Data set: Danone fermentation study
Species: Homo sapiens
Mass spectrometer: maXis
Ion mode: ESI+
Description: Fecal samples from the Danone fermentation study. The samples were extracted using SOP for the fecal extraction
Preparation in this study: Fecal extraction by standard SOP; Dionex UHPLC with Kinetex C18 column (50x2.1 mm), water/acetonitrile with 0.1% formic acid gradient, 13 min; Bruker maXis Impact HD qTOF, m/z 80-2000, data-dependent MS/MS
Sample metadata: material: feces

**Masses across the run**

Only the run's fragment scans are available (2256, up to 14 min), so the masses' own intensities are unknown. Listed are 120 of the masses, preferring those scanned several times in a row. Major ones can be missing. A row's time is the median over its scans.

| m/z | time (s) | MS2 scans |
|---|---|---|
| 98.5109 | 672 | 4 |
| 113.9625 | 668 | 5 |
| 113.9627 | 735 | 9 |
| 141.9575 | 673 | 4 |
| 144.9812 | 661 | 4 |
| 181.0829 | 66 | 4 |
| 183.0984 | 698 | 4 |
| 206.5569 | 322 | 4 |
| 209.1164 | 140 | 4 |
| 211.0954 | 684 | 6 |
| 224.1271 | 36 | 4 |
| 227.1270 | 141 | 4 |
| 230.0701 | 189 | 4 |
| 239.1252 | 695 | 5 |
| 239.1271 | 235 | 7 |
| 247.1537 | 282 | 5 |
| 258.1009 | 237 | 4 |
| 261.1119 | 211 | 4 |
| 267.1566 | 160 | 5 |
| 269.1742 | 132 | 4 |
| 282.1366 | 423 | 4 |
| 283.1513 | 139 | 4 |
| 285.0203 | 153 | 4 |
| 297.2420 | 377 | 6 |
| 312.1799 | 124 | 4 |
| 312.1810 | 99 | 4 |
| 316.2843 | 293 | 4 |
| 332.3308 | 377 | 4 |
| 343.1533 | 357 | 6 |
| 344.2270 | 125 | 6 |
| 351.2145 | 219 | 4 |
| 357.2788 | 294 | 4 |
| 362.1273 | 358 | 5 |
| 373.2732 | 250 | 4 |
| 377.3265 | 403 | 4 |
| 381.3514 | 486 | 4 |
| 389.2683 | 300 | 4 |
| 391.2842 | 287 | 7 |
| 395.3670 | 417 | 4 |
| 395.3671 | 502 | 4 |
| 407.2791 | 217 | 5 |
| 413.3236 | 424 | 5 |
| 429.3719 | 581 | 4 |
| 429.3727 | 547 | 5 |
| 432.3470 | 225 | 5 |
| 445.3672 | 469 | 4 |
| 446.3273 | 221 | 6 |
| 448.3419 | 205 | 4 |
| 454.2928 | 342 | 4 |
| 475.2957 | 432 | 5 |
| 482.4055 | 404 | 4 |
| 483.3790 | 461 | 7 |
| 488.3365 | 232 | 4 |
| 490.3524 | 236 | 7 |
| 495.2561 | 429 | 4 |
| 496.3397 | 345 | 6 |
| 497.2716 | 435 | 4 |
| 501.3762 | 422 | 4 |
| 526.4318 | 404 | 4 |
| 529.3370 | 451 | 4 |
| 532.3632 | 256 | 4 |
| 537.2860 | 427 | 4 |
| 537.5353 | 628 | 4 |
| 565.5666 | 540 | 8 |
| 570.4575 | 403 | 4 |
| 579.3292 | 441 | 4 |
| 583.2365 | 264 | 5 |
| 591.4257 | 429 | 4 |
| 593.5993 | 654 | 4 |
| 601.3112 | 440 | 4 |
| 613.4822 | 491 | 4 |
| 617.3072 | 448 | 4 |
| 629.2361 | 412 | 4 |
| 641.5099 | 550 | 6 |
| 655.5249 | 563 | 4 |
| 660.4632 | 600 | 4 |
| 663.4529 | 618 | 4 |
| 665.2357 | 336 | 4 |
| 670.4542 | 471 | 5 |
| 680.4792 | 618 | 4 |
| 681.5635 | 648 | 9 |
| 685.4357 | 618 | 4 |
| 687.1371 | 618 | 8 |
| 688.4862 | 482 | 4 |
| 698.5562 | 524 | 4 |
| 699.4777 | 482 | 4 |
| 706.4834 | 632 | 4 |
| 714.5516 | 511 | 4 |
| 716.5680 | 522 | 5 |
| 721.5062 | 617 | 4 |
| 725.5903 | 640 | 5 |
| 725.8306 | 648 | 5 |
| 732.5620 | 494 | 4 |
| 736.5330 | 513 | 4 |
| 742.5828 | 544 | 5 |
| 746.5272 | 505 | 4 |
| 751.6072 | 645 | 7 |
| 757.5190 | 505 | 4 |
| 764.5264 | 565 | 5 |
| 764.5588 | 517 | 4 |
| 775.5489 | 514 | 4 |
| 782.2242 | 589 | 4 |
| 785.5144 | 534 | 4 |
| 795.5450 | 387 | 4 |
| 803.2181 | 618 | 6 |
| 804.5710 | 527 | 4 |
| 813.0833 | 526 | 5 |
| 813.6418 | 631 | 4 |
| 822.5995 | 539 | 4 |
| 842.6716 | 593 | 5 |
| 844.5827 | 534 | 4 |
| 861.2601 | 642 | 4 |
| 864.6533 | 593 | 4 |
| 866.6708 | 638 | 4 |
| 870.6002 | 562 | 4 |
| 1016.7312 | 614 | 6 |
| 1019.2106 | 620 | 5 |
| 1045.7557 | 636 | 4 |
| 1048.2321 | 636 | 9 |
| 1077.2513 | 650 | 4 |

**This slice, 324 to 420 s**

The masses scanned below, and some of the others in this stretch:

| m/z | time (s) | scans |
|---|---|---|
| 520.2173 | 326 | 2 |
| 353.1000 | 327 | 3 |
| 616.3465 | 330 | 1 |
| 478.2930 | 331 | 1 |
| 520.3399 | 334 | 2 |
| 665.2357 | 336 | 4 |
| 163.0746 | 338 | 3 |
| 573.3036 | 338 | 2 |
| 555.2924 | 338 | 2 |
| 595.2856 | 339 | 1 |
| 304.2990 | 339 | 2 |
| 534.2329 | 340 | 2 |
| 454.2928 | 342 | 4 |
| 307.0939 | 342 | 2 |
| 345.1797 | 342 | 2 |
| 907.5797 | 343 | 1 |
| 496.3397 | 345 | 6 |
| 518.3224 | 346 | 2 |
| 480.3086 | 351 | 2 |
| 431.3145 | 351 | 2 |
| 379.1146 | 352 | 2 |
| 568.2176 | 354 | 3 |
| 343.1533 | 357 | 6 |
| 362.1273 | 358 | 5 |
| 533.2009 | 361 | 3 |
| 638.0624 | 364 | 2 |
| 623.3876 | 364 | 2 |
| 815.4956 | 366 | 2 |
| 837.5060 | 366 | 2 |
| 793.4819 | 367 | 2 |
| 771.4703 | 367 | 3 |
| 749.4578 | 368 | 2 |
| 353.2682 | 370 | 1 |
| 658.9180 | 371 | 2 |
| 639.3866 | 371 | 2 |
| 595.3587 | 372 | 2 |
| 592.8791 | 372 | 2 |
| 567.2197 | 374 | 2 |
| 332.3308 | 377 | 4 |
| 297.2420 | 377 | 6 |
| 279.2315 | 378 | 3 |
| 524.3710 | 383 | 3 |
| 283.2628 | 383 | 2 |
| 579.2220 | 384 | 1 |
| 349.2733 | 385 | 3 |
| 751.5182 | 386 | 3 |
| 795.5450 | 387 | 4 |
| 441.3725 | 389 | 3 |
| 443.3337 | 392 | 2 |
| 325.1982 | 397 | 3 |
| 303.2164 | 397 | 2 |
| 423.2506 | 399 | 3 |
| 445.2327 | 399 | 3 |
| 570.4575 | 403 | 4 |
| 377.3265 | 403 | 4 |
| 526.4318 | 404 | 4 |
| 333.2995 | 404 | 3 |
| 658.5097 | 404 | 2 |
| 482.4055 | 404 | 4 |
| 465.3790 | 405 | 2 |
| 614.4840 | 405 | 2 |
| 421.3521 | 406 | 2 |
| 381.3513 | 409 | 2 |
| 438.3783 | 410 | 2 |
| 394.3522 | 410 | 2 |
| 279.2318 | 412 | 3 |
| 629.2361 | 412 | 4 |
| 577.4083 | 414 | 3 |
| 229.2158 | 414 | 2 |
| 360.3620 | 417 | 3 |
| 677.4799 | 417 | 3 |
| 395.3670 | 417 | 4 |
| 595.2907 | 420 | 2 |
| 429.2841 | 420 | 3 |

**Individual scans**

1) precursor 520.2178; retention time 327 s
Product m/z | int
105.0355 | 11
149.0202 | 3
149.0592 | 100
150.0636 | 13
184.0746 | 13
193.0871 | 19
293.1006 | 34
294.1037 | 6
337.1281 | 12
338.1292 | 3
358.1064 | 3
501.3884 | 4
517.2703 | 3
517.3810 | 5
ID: C26H34NO10+; most likely C26H30O10 as [M+NH4]+. No structure assigned. Estimated probability 0.92.
Assigned peaks: 337.1281: C17H21O7+; 293.1006: C15H17O6+; 193.0871: C14H11N+•; 149.0592: C9H9O2+
Candidates for C26H30O10 [M+NH4]+, with the chance of each: O=C(CCC(=O)OCCOCCOC(=O)c1ccccc1)OCCOCCOC(=O)c1ccccc1 (in silico) 0.23; other 0.77

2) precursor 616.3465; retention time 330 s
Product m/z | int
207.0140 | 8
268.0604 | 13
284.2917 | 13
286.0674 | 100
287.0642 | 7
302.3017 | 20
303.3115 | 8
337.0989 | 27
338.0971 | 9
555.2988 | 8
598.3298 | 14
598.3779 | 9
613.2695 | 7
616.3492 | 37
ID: C27H55NO12P+; most likely C27H54NO12P as [M+H]+. No structure assigned. This scan alone may not settle the call. Estimated probability 0.73.
Assigned peaks: 616.3492: C27H55NO12P+ (precursor); 598.3298: C27H53NO11P+; 338.0971: C12H21NO8P+; 286.0674: C8H17NO8P+; 284.2917: C18H38NO+; 268.0604: C15H10NO4+

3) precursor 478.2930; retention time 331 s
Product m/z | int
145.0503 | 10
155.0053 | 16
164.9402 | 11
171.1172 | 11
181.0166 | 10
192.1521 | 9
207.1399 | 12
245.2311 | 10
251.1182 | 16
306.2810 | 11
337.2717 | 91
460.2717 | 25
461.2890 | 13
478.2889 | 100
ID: Lipid: LPE 18:2 (C23H44NO7P, [M+H]+).
Assigned peaks: 478.2889: C23H45NO7P+ (precursor); 337.2717: C21H37O3+

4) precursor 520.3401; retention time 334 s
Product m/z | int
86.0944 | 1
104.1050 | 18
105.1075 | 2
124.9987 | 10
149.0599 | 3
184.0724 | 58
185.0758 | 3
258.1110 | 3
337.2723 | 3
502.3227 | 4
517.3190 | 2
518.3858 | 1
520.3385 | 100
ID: lysophosphatidylcholine; LPC 18:2; C26H50NO7P; [M+H]+.
Assigned peaks: 520.3385: C26H51NO7P+ (precursor); 337.2723: C21H37O3+; 258.1110: C15H16NO3+; 184.0724: C5H15NO4P+; 149.0599: C9H9O2+; 124.9987: C2H6O4P+

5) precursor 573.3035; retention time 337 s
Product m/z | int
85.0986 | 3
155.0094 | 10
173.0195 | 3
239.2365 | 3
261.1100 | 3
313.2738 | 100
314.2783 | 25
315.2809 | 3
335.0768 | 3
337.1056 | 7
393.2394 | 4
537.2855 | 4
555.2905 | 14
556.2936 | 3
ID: Likely the lipid LPI 16:0 (C25H49O12P, [M+H]+). Estimated probability 0.87.
Assigned peaks: 555.2905: C25H48O11P+; 313.2738: C19H37O3+; 155.0094: C3H8O5P+

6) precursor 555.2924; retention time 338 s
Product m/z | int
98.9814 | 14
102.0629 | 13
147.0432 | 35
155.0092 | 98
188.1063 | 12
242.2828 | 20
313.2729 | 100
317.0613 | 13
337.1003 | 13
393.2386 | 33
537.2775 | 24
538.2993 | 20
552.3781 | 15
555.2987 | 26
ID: Comes out with scan 5, and together they fit one molecule, C25H49O12P, as [M+H]+ there and [M+H-H2O]+ here. The ion is then C25H48O11P+.
Assigned peaks: 537.2775: C25H46O10P+; 393.2386: C19H38O6P+; 317.0613: C9H18O10P+; 313.2729: C19H37O3+; 155.0092: C3H8O5P+; 147.0432: C9H7O2+

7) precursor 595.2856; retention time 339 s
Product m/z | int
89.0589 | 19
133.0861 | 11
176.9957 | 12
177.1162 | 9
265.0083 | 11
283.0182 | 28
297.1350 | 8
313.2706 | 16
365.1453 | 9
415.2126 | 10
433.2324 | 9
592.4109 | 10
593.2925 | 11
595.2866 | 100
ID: Comes out with scan 5, and the two masses fit one molecule, C25H49O12P, as [M+H]+ there and [M+Na]+ here. Going by this scan only: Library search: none. No confident formula. Precursor loses C6H10O5 to 433.2324. Small ions: 133.0861 C6H13O3+, 89.0589 C4H9O2+. Commonly read as 133.0861 (polyethylene glycol unit), 89.0589 (polyethylene glycol unit), though other structures fit.

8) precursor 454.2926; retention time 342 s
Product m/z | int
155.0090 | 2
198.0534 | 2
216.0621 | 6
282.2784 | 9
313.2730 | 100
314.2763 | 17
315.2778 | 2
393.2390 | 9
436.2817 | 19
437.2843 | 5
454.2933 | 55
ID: Level 3: LPE 16:0 | C21H44NO7P | [M+H]+.
Assigned peaks: 454.2933: C21H45NO7P+ (precursor); 436.2817: C21H43NO6P+; 393.2390: C19H38O6P+; 313.2730: C19H37O3+; 282.2784: C18H36NO+; 216.0621: C5H15NO6P+

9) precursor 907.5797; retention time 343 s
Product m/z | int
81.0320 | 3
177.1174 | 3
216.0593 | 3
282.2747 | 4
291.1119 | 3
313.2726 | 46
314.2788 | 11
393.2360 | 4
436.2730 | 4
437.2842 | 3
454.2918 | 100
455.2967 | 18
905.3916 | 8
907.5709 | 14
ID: Appears at about the same time as scan 8, and the two masses fit one molecule, C21H44NO7P, as [M+H]+ there and [2M+H]+ here. That would make the ion C42H89N2O14P2+.
Assigned peaks: 907.5709: C42H89N2O14P2+ (precursor); 313.2726: C19H37O3+

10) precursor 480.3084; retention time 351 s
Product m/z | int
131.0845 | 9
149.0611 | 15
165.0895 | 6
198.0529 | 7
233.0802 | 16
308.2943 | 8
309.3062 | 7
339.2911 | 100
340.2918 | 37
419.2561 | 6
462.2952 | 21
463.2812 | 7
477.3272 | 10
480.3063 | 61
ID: Ion formula C23H47NO7P+; adduct and structure open.

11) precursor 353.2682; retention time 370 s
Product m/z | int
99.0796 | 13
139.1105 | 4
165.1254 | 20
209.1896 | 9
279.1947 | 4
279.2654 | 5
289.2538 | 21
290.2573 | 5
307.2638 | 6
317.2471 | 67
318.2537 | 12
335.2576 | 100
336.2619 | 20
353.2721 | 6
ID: C21H37O4+; most likely C21H36O4 as [M+H]+. No structure assigned. Estimated probability 0.89.
Assigned peaks: 335.2576: C21H35O3+; 318.2537: C21H34O2+•; 317.2471: C21H33O2+; 279.2654: C19H35O+; 209.1896: C14H25O+; 99.0796: C6H11O+

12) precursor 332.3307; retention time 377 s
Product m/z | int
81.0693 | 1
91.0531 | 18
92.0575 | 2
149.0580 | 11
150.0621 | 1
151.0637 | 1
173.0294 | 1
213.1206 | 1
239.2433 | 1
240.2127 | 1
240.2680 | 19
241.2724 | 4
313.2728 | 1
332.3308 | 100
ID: Ion formula C23H42N+; adduct and structure open. Estimated probability 1.00. Class: Benzene and substituted derivatives.
Assigned peaks: 332.3308: C23H42N+ (precursor); 240.2680: C16H34N+; 91.0531: C7H7+; 81.0693: C6H9+

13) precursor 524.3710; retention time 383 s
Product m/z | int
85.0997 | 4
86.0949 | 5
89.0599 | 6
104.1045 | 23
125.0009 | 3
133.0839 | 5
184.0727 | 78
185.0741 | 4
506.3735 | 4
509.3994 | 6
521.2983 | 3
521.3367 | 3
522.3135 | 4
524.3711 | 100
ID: Ion formula C26H55NO7P+; adduct and structure open. Estimated probability 1.00.
Assigned peaks: 524.3711: C26H55NO7P+ (precursor); 184.0727: C5H15NO4P+; 85.0997: C6H13+

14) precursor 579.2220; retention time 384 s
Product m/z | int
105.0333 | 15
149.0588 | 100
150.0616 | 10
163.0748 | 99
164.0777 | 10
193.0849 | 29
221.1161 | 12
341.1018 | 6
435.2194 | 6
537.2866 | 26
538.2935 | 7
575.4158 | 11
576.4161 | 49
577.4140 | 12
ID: C32H35O10+; most likely C32H34O10 as [M+H]+. No structure assigned. Estimated probability 0.72. Class: Benzene and substituted derivatives.
Assigned peaks: 341.1018: C19H17O6+; 221.1161: C13H17O3+; 193.0849: C11H13O3+; 163.0748: C10H11O2+; 149.0588: C9H9O2+; 105.0333: C7H5O+

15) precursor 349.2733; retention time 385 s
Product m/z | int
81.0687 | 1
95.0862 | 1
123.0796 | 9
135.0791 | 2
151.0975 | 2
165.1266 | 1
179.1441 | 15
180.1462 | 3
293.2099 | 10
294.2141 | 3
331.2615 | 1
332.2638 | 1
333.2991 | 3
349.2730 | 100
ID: C22H37O3+; most likely C22H36O3 as [M+H]+. No structure assigned.

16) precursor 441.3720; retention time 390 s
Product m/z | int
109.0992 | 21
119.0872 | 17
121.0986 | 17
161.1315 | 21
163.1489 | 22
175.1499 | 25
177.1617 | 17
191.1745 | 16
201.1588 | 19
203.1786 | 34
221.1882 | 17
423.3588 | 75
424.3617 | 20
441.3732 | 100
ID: Ion formula C30H49O2+; adduct and structure open. This scan alone may not settle the call.

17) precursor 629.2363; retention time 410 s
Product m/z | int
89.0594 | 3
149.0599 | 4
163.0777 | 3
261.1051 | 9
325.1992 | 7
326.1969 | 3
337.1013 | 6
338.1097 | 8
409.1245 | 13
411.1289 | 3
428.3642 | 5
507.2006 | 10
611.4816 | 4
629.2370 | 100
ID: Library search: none. No confident formula. Small ions: 89.0594 C4H9O2+. Commonly read as 89.0594 (polyethylene glycol unit), though other structures fit.

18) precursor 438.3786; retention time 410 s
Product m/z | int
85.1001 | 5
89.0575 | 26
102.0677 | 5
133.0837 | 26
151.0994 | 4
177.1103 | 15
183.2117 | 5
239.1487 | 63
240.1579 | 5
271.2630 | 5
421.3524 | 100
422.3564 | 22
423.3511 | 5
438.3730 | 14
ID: C23H52NO6+; most likely C23H48O6 as [M+NH4]+. No structure assigned. Estimated probability 0.90. Class: Organooxygen compounds. This scan alone may not settle the call.
Assigned peaks: 438.3730: C23H52NO6+ (precursor); 421.3524: C23H49O6+; 239.1487: C10H23O6+; 85.1001: C6H13+

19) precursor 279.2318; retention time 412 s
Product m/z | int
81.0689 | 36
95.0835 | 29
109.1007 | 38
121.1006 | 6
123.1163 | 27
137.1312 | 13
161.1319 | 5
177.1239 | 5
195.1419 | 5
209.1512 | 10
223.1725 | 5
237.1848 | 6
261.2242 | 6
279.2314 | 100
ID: Likely the lipid FA 18:3 (C18H30O2, [M+H]+). Estimated probability 0.80.
Assigned peaks: 279.2314: C18H31O2+ (precursor); 237.1848: C15H25O2+; 161.1319: C12H17+; 137.1312: C10H17+; 123.1163: C9H15+; 121.1006: C9H13+; 109.1007: C8H13+; 81.0689: C6H9+

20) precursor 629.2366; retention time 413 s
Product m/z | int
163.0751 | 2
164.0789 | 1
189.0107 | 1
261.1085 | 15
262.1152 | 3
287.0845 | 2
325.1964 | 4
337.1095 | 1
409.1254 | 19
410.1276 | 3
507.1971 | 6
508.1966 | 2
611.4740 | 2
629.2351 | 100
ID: Best ion formula, uncertain: C34H38NaO10+. Estimated probability 0.65.
Assigned peaks: 629.2351: C34H38NaO10+ (precursor); 262.1152: C13H19NaO4+•; 261.1085: C13H18NaO4+; 163.0751: C10H11O2+

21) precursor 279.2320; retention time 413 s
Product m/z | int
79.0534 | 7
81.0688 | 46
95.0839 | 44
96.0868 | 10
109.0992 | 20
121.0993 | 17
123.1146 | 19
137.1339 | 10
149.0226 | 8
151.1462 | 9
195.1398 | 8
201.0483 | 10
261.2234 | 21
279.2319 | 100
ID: Ion formula C18H31O2+; adduct and structure open.

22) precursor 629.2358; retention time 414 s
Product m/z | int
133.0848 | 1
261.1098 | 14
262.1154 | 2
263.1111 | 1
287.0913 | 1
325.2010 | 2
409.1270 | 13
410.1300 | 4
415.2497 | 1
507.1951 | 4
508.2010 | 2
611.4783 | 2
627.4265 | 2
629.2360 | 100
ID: Best ion formula, uncertain: C34H38NaO10+. Estimated probability 0.65.
Assigned peaks: 629.2360: C34H38NaO10+ (precursor); 508.2010: C27H33NaO8+•; 507.1951: C27H32NaO8+; 409.1270: C23H21O7+; 325.2010: C18H29O5+; 287.0913: C16H15O5+; 263.1111: C11H19O7+

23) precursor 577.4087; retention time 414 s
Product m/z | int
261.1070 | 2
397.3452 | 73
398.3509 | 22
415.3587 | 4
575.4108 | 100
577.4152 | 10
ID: Best ion formula, uncertain: C34H57O7+. This scan alone may not settle the call.

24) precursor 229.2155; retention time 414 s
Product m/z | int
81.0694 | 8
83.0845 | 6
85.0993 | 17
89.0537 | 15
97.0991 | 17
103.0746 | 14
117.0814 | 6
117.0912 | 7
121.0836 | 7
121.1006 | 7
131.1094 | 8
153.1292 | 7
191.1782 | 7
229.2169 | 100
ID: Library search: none. No confident formula. Small ions: 117.0912 C6H13O2+, 83.0845 C6H11+.

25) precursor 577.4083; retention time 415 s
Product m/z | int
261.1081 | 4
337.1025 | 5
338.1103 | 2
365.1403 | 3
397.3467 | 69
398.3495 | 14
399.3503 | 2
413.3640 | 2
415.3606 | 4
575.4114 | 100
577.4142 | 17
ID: Best ion formula, uncertain: C34H57O7+. This scan alone may not settle the call. Some main peaks are unassigned, so the spectrum may be mixed.

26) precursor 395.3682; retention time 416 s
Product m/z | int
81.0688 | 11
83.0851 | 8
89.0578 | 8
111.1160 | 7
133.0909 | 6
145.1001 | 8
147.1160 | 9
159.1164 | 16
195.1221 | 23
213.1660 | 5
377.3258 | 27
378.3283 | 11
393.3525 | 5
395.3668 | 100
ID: Best ion formula, uncertain: C29H47+. This scan alone may not settle the call.

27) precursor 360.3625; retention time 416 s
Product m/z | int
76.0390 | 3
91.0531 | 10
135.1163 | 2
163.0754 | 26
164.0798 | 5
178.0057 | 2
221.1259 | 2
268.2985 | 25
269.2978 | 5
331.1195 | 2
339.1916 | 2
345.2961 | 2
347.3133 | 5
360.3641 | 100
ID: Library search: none. No confident formula. Precursor loses C3H9NO2 to 269.2978. Small ions: 135.1163 C10H15+, 91.0531 C7H7+, 76.0390 C2H6NO2+. Commonly read as 91.0531 (benzyl or tropylium), though other structures fit.

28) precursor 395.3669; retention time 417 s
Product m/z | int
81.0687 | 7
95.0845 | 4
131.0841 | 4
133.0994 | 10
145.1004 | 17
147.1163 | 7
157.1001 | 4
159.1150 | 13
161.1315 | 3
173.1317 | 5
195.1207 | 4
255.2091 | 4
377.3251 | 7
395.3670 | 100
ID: Best ion formula, uncertain: C29H47+. Estimated probability 0.88.
Assigned peaks: 395.3670: C29H47+ (precursor); 255.2091: C19H27+; 173.1317: C13H17+; 161.1315: C12H17+; 159.1150: C12H15+; 157.1001: C12H13+; 147.1163: C11H15+; 145.1004: C11H13+; 131.0841: C10H11+; 95.0845: C7H11+; 81.0687: C6H9+
Candidates, with the chance of each: Ikshusterol, CCC(CCC(C)C1CCC2C3C(O)C=C4CC(O)CCC4(C)C3CCC12C)C(C)C as [M+H-2H2O]+ 0.19; Stigmast-4-ene-3,6-diol, CCC(CCC(C)C1CCC2C3CC(O)C4=CC(O)CCC4(C)C3CCC12C)C(C)C as [M+H-2H2O]+ 0.04; CCC(CCC(C)C1CCC2C3C=CC4=CC=CCC4(C)C3CCC12C)C(C)C as [M+H]+ 0.04; other 0.73

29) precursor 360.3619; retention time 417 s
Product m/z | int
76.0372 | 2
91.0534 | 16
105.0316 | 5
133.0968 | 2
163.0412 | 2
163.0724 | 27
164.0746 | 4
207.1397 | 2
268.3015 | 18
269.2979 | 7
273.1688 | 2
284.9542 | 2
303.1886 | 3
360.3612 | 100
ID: Best ion formula, uncertain: C25H46N+. This scan alone may not settle the call.

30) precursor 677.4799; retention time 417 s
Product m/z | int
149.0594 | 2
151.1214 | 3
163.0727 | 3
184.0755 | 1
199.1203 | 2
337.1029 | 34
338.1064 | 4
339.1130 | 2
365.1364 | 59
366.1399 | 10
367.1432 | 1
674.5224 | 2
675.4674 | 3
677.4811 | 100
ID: Best ion formula, uncertain: C34H70NaO11+. This ion alone may not settle the call.

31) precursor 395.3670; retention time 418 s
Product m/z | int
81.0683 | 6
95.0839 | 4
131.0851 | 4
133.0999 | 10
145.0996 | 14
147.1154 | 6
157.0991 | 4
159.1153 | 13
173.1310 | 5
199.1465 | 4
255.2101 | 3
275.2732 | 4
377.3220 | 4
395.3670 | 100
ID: Best ion formula, uncertain: C29H47+. Estimated probability 0.88.
Assigned peaks: 395.3670: C29H47+ (precursor); 275.2732: C20H35+; 255.2101: C19H27+; 199.1465: C15H19+; 173.1310: C13H17+; 159.1153: C12H15+; 147.1154: C11H15+; 145.0996: C11H13+; 133.0999: C10H13+; 131.0851: C10H11+
Candidates, with the chance of each: Ikshusterol, CCC(CCC(C)C1CCC2C3C(O)C=C4CC(O)CCC4(C)C3CCC12C)C(C)C as [M+H-2H2O]+ 0.19; Stigmast-4-ene-3,6-diol, CCC(CCC(C)C1CCC2C3CC(O)C4=CC(O)CCC4(C)C3CCC12C)C(C)C as [M+H-2H2O]+ 0.04; CCC(CCC(C)C1CCC2C3C=CC4=CC=CCC4(C)C3CCC12C)C(C)C as [M+H]+ 0.04; other 0.73

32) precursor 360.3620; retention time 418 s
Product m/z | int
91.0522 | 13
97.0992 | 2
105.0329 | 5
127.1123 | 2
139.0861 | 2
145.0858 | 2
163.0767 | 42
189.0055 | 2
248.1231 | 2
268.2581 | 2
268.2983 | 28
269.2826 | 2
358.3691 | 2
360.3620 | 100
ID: Ion formula C25H46N+; adduct and structure open.

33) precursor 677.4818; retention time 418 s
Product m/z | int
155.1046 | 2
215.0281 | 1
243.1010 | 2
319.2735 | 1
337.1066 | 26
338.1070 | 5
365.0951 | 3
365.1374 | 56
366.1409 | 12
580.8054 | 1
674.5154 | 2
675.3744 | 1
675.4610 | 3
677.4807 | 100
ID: Best ion formula, uncertain: C34H70NaO11+. This ion alone may not settle the call.

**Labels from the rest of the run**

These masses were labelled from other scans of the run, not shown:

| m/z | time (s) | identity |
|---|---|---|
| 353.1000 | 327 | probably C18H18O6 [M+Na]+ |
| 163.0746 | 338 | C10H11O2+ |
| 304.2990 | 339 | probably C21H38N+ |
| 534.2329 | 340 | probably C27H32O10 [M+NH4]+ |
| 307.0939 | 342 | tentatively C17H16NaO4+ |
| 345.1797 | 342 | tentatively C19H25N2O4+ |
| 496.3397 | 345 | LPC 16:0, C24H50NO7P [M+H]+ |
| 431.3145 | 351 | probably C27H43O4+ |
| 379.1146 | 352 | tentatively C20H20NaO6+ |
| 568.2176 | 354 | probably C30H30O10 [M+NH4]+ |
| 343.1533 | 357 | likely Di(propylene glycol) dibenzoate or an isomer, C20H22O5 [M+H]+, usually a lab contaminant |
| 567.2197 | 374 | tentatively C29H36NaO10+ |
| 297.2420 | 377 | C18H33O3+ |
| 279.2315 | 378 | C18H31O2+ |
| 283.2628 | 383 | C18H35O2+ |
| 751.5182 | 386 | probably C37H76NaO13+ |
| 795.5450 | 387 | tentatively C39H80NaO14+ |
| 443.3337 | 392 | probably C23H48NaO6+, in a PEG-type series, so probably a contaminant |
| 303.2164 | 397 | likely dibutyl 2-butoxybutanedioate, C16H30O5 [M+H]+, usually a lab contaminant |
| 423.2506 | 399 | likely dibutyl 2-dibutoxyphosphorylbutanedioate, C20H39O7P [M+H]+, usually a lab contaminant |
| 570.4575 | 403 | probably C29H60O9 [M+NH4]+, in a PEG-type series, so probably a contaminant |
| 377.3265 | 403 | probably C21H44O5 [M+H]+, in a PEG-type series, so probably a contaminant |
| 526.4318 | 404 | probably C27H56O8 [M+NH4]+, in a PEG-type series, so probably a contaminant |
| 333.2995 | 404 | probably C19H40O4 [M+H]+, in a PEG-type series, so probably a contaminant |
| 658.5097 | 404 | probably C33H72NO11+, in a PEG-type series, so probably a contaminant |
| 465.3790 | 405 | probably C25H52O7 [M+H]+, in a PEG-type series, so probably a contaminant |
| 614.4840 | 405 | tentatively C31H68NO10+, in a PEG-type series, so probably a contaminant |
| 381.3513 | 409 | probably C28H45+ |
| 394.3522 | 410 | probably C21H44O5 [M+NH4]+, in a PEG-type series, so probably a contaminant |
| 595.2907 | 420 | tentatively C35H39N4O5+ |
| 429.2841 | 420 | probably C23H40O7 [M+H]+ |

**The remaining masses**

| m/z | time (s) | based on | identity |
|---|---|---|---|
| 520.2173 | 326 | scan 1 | probably C26H30O10 [M+NH4]+ |
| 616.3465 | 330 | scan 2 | probably C27H54NO12P [M+H]+ |
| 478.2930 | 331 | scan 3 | LPE 18:2, C23H44NO7P [M+H]+ |
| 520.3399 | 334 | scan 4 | LPC 18:2, C26H50NO7P [M+H]+ |
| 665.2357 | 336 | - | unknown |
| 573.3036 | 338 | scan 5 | likely LPI 16:0, C25H49O12P [M+H]+ |
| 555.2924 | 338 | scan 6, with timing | probably [M+H-H2O]+ of the molecule that gives 573.3036 (likely LPI 16:0) |
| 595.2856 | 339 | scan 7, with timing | probably [M+Na]+ of the molecule that gives 573.3036 (likely LPI 16:0) |
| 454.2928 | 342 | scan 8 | LPE 16:0, C21H44NO7P [M+H]+ |
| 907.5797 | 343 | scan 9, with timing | probably [2M+H]+ of the molecule that gives 454.2928 (LPE 16:0) |
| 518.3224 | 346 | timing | probably [M+Na]+ of the molecule that gives 496.3397 (LPC 16:0) |
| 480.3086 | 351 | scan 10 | probably C23H47NO7P+ |
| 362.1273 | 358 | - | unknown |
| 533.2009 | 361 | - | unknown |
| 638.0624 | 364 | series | probably an ethoxylated polymer, in a series 44.026 Da apart in neutral mass |
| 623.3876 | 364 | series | probably an ethoxylated polymer, in a series 44.026 Da apart in neutral mass |
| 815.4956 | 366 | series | probably an ethoxylated polymer, in a series 44.026 Da apart in neutral mass |
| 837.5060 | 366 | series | probably an ethoxylated polymer, in a series 44.026 Da apart in neutral mass |
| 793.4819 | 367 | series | probably an ethoxylated polymer, in a series 44.026 Da apart in neutral mass |
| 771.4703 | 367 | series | probably an ethoxylated polymer, in a series 44.026 Da apart in neutral mass |
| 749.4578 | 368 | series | probably an ethoxylated polymer, in a series 44.026 Da apart in neutral mass |
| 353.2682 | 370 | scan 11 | probably C21H36O4 [M+H]+ |
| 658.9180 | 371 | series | probably an ethoxylated polymer, in a series 44.026 Da apart in neutral mass |
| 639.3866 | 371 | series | probably an ethoxylated polymer, in a series 44.026 Da apart in neutral mass |
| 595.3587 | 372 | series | probably an ethoxylated polymer, in a series 44.026 Da apart in neutral mass |
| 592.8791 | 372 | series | probably an ethoxylated polymer, in a series 44.026 Da apart in neutral mass |
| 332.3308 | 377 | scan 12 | C23H42N+ |
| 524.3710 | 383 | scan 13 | C26H55NO7P+ |
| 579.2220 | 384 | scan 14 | probably C32H34O10 [M+H]+ |
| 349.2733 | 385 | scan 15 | probably C22H36O3 [M+H]+ |
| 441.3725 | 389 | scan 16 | probably C30H49O2+ |
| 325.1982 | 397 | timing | probably [M+Na]+ of the molecule that gives 303.2164 (likely dibutyl 2-butoxybutanedioate), usually a lab contaminant |
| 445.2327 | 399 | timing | probably [M+Na]+ of the molecule that gives 423.2506 (likely dibutyl 2-dibutoxyphosphorylbutanedioate), usually a lab contaminant |
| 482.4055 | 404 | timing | probably [M+NH4]+ of the molecule that gives 465.3790 (C25H52O7), in a PEG-type series, so probably a contaminant |
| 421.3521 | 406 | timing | probably [M+H]+ of the molecule that gives 438.3783 (C23H48O6), in a PEG-type series, so probably a contaminant |
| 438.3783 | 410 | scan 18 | probably C23H48O6 [M+NH4]+, in a PEG-type series, so probably a contaminant |
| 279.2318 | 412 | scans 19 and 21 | likely FA 18:3, C18H30O2 [M+H]+ |
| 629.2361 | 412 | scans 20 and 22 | tentatively C34H38NaO10+ |
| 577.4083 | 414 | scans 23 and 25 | tentatively C34H57O7+ |
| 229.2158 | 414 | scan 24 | unknown |
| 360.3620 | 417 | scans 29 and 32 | tentatively C25H46N+ |
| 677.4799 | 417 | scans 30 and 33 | tentatively C34H70NaO11+ |
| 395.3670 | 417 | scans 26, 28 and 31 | tentatively C29H47+ |

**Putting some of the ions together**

- At 338 s, 3 masses probably come from one molecule, likely LPI 16:0 (C25H49O12P): 573.3036 [M+H]+, 595.2856 [M+Na]+ and 555.2924 [M+H-H2O]+.
- At 342 s, 2 masses probably come from one molecule, LPE 16:0 (C21H44NO7P): 454.2928 [M+H]+ and 907.5797 [2M+H]+.
- At 345 s, 2 masses probably come from one molecule, LPC 16:0 (C24H50NO7P): 496.3397 [M+H]+ and 518.3224 [M+Na]+.
- At 397 s, 2 masses probably come from one molecule, likely dibutyl 2-butoxybutanedioate (C16H30O5), usually a lab contaminant: 303.2164 [M+H]+ and 325.1982 [M+Na]+.
- At 399 s, 2 masses probably come from one molecule, likely dibutyl 2-dibutoxyphosphorylbutanedioate (C20H39O7P), usually a lab contaminant: 423.2506 [M+H]+ and 445.2327 [M+Na]+.
- At 405 s, 2 masses probably come from one molecule, C25H52O7, in a PEG-type series, so probably a contaminant: 465.3790 [M+H]+ and 482.4055 [M+NH4]+.
- At 410 s, 2 masses probably come from one molecule, C23H48O6, in a PEG-type series, so probably a contaminant: 438.3783 [M+NH4]+ and 421.3521 [M+H]+.